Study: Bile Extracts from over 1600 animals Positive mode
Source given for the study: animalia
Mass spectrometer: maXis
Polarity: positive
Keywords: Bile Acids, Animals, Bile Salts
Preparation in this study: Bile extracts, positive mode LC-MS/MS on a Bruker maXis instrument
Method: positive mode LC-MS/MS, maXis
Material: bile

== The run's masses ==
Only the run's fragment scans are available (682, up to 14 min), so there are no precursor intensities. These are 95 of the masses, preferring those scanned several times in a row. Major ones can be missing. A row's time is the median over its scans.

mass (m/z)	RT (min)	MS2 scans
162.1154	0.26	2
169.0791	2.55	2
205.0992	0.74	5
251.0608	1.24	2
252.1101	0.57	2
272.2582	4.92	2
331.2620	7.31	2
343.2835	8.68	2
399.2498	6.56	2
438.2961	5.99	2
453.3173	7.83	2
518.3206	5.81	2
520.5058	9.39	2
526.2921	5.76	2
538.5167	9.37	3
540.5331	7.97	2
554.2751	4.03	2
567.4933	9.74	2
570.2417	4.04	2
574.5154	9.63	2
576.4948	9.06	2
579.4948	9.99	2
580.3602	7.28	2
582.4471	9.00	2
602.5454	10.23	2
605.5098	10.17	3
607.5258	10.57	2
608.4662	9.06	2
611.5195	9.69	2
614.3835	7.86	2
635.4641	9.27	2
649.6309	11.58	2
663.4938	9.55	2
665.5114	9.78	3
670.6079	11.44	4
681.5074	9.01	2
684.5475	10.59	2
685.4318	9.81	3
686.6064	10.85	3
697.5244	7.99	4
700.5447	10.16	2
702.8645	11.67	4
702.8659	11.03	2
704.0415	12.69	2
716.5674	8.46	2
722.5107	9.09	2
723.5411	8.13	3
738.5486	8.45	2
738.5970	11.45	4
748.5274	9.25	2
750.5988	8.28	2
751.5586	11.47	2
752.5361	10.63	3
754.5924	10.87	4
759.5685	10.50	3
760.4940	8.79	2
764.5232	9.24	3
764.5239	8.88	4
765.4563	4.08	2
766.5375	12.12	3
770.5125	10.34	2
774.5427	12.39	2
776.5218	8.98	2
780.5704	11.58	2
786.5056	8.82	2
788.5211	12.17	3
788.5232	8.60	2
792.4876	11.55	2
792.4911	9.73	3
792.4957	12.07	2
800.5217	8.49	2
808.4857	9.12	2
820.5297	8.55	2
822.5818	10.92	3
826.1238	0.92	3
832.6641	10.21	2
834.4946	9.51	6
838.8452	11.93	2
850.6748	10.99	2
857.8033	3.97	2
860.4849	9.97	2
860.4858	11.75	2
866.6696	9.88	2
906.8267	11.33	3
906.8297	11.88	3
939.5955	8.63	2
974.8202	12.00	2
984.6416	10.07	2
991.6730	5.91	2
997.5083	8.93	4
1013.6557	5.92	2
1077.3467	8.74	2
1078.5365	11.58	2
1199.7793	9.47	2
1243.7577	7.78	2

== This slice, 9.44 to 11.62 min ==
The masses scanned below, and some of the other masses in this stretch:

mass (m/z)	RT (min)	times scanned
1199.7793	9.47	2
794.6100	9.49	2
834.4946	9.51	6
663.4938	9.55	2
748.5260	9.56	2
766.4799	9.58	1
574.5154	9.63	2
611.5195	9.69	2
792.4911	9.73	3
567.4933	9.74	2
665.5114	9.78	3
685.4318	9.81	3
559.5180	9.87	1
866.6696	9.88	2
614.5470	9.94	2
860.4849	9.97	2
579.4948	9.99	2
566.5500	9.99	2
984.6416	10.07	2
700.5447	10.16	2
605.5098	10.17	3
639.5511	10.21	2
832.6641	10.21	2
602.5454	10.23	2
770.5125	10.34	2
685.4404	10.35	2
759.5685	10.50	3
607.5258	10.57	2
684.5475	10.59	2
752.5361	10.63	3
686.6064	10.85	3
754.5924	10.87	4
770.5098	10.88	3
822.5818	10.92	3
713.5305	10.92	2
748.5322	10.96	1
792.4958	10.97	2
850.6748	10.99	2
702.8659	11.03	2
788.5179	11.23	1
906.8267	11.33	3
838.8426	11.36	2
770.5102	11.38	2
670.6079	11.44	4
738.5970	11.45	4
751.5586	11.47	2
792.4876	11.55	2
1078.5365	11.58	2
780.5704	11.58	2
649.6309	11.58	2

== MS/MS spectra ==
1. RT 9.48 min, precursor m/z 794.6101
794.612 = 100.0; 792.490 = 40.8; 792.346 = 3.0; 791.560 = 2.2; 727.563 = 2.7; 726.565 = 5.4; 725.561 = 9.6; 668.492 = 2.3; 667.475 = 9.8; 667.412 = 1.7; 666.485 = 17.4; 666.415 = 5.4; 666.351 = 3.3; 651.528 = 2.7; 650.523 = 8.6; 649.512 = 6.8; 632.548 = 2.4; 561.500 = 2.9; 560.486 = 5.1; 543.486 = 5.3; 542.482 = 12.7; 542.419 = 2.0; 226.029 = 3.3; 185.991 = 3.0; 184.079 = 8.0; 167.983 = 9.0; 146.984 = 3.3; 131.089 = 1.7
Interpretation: Ion formula C44H85NNaO9+; adduct and structure open. Another ion of the same compound would help confirm this.

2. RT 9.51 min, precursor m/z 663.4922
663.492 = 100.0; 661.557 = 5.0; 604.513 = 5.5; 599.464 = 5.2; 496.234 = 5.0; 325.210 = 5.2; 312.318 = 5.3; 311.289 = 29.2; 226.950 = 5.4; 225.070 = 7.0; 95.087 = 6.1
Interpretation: Ion formula probably C36H72O8P+.

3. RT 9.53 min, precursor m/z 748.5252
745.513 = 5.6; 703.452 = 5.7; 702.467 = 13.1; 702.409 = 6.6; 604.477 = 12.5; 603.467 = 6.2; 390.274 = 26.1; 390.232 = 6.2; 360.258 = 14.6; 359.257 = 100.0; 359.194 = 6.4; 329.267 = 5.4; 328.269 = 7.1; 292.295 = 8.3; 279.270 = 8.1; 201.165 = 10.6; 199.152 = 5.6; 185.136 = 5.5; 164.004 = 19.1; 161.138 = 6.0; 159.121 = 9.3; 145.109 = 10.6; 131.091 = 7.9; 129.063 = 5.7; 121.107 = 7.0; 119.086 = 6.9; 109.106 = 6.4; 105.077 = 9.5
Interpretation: Ion formula C43H75NO7P+; adduct and structure open. Class: Glycerophospholipids.
Peak assignments: m/z 702.467 C41H67O7P+• | m/z 359.257 C23H35O3+ | m/z 329.267 C19H37O4+ | m/z 279.270 C19H35O+ | m/z 201.165 C15H21+ | m/z 119.086 C9H11+

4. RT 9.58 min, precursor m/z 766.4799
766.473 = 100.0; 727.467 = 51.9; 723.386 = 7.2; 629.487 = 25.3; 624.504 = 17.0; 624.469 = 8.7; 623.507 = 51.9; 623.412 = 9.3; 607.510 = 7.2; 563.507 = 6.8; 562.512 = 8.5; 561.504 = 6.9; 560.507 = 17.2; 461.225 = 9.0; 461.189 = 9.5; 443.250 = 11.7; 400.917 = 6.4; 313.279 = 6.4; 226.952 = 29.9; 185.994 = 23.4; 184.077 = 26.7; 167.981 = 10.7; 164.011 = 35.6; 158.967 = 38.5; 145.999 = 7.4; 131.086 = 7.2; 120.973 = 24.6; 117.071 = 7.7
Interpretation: Fragments with one fitting formula: 131.086 C10H11+, 117.071 C9H9+.

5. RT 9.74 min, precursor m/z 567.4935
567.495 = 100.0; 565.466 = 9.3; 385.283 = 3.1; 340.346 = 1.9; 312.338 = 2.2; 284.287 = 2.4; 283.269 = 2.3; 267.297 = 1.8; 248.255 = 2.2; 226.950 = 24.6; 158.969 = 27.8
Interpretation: Ion formula probably C35H67O5+. Another ion of the same compound would help confirm this.

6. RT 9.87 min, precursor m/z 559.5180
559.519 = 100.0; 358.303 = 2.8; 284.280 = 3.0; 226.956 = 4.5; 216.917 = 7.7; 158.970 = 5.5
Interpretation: Likely inorganic or metal-containing ion. This scan alone may not settle the call.

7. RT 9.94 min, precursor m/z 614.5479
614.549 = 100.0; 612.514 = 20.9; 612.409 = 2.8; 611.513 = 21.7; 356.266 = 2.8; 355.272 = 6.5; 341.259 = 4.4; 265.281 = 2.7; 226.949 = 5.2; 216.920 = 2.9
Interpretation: Ion formula C38H73NNaO3+; adduct and structure open. Another ion of the same compound would help confirm this.

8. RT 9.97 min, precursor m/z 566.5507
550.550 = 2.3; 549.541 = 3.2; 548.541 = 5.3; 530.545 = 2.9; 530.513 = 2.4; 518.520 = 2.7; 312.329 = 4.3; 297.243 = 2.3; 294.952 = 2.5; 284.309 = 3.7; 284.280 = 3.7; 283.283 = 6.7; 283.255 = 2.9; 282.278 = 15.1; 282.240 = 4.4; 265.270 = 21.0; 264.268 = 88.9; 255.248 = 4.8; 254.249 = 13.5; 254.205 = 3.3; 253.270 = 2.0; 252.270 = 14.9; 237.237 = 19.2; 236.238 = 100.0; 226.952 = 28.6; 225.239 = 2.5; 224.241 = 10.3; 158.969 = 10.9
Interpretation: Fragments are those of a ceramide. Mass fits Cer 36:1;O2, C36H71NO3, as [M+H]+.
Peak assignments: m/z 548.541 C36H70NO2+ (H2O lost) | m/z 282.278 C18H36NO+ | m/z 264.268 C18H34N+ | m/z 254.249 C16H32NO+ | m/z 252.270 C17H34N+ | m/z 236.238 C16H30N+

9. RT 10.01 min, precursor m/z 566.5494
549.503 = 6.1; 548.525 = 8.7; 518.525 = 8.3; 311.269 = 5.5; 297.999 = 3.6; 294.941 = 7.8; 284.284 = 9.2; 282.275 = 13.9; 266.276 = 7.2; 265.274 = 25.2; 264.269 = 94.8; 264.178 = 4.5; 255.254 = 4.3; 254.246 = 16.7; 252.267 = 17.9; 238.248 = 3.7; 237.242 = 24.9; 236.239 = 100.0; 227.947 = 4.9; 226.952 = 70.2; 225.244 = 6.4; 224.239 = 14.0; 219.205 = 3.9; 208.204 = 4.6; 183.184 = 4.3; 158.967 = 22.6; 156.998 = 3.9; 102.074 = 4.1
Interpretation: Likely the lipid Cer 36:1;O2 (C36H71NO3, [M+H]+).
Peak assignments: m/z 264.269 C18H34N+ | m/z 252.267 C17H34N+ | m/z 236.239 C16H30N+

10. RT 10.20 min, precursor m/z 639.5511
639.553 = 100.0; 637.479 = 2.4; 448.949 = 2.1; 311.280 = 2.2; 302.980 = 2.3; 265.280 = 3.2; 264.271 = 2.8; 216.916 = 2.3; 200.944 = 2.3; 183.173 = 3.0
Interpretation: Ion formula probably C39H75O6+.

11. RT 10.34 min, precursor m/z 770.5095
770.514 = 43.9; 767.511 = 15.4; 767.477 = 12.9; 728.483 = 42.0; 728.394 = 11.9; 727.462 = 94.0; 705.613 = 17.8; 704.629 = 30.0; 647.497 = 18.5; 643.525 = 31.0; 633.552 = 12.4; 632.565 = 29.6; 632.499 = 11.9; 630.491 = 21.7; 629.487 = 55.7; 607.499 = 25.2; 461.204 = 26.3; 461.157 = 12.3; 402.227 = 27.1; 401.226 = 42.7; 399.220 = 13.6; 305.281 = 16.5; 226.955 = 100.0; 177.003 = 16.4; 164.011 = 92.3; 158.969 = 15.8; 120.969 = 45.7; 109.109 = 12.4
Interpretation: Ion formula probably C45H73NO7P+.
Peak assignments: m/z 770.514 C45H73NO7P+ precursor | m/z 728.483 C43H69O7P+• | m/z 727.462 C42H66NO7P+• | m/z 633.552 C43H71NO2+• | m/z 461.157 C23H28NO7P+• | m/z 164.011 C4H7NO4P+ | m/z 158.969 CH4O7P+ | m/z 120.969 C2H2O4P+

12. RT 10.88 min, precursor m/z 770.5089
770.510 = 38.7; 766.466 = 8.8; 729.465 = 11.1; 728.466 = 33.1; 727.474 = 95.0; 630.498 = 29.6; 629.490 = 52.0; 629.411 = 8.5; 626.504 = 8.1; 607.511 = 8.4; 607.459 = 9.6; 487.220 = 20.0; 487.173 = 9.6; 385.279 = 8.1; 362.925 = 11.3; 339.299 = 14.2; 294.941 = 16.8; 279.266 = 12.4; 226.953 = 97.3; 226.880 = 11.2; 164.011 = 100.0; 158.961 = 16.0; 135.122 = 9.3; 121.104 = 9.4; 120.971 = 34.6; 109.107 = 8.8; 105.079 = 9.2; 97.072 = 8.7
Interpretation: Likely the lipid PE 40:8 (C45H74NO8P, [M+H-H2O]+).

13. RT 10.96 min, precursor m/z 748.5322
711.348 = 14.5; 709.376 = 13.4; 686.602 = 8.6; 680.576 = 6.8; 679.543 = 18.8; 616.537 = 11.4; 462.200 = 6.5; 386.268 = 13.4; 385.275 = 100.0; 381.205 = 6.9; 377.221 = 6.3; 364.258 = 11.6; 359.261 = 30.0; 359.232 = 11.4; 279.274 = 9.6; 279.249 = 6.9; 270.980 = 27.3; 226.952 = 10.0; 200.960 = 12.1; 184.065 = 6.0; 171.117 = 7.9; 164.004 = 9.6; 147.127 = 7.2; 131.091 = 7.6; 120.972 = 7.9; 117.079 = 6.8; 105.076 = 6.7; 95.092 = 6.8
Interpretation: Fragments with one fitting formula: 171.117 C13H15+.

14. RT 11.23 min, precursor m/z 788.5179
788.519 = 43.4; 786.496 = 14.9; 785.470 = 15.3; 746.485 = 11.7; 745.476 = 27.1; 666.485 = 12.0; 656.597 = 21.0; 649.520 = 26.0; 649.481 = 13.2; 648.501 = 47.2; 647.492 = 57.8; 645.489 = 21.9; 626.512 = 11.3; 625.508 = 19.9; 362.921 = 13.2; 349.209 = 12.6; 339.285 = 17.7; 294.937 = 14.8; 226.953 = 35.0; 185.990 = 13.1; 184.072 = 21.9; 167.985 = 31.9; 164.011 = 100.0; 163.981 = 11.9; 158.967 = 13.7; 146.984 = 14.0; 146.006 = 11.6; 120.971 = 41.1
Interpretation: Ion formula probably C43H76NNaO8P+. Class: Glycerophospholipids.
Peak assignments: m/z 788.519 C43H76NNaO8P+ precursor | m/z 746.485 C41H72NaO8P+• | m/z 745.476 C41H71NaO8P+ (C2H5N lost) | m/z 339.285 C19H40NaO3+ | m/z 146.984 C4H4O4P+ | m/z 146.006 C2H5NNaO5+

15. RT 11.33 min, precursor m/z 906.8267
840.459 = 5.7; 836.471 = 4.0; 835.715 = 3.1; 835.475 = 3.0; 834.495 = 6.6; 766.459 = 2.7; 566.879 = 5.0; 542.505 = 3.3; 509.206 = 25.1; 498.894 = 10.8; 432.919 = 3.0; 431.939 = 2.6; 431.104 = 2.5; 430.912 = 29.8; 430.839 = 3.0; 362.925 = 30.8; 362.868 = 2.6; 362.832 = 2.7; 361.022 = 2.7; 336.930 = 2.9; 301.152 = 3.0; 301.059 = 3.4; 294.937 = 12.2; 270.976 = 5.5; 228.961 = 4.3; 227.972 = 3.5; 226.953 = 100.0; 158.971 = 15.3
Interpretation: Likely salt cluster ion.

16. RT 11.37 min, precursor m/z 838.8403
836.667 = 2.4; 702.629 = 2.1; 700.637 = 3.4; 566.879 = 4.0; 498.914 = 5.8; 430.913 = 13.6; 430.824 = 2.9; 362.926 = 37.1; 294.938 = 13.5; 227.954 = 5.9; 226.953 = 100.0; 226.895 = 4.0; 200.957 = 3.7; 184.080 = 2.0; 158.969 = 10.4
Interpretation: Likely salt cluster ion.

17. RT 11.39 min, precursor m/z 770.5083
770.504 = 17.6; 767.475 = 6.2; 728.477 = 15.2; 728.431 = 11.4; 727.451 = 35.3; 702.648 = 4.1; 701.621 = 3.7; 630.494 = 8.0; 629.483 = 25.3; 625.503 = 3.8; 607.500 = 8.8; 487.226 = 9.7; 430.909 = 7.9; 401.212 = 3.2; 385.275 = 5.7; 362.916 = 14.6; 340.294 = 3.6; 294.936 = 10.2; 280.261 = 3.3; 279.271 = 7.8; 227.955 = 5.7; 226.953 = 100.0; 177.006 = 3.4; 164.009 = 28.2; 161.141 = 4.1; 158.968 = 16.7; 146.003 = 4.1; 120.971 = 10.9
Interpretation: Ion formula probably C45H73NO7P+.

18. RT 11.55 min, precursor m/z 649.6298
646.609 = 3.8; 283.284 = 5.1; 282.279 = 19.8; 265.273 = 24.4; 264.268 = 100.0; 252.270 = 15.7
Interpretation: A weak lead: Cer 42:2;O2, C42H81NO3, [M+H]+. What was isolated is the M+1 isotope of that ion.

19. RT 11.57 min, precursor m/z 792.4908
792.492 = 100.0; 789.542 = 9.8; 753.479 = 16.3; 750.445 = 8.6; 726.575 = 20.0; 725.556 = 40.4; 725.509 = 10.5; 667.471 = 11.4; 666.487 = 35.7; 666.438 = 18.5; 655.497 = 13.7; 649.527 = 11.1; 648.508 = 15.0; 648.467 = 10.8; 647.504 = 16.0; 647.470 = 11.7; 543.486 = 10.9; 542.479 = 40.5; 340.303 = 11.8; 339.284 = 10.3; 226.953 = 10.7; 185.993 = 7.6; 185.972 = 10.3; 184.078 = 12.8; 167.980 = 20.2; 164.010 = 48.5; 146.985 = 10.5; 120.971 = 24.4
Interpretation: Precursor loses C3H6 to 750.445.

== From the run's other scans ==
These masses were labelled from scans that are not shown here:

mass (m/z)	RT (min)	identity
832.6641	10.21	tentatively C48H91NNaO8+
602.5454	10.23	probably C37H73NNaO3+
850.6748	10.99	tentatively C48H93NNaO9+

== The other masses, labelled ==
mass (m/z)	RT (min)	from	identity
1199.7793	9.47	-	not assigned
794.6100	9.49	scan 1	probably C44H85NNaO9+
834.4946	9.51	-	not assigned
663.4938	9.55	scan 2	tentatively C36H72O8P+
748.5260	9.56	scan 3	C43H75NO7P+
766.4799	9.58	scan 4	not assigned
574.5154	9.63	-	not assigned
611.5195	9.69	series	probably a PEG-type polymer or detergent, one of a series 44.026 Da apart in neutral mass
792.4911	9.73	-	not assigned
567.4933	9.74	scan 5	tentatively C35H67O5+, in a PEG-type series, so probably a contaminant
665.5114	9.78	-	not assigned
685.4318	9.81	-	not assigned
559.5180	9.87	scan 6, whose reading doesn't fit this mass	not assigned
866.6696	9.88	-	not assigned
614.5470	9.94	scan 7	probably C38H73NNaO3+
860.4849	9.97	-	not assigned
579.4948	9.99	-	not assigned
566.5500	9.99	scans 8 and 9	Cer 36:1;O2, C36H71NO3 [M+H]+
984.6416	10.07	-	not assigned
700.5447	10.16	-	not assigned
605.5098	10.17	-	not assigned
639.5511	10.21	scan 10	tentatively C39H75O6+
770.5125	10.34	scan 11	tentatively C45H73NO7P+
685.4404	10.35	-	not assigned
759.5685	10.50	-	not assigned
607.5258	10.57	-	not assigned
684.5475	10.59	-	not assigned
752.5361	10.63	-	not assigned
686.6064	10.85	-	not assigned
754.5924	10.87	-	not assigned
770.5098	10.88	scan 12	likely PE 40:8, C45H74NO8P [M+H-H2O]+
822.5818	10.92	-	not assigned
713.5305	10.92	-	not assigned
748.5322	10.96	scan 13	not assigned
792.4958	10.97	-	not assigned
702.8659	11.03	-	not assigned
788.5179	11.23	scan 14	tentatively C43H76NNaO8P+
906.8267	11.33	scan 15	probably a salt cluster ion
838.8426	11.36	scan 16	probably a salt cluster ion
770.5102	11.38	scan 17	tentatively C45H73NO7P+
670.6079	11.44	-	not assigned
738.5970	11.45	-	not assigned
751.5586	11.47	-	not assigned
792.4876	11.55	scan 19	not assigned
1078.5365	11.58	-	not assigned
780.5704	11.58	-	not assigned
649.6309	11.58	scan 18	perhaps an isotope peak of C42H82NO3+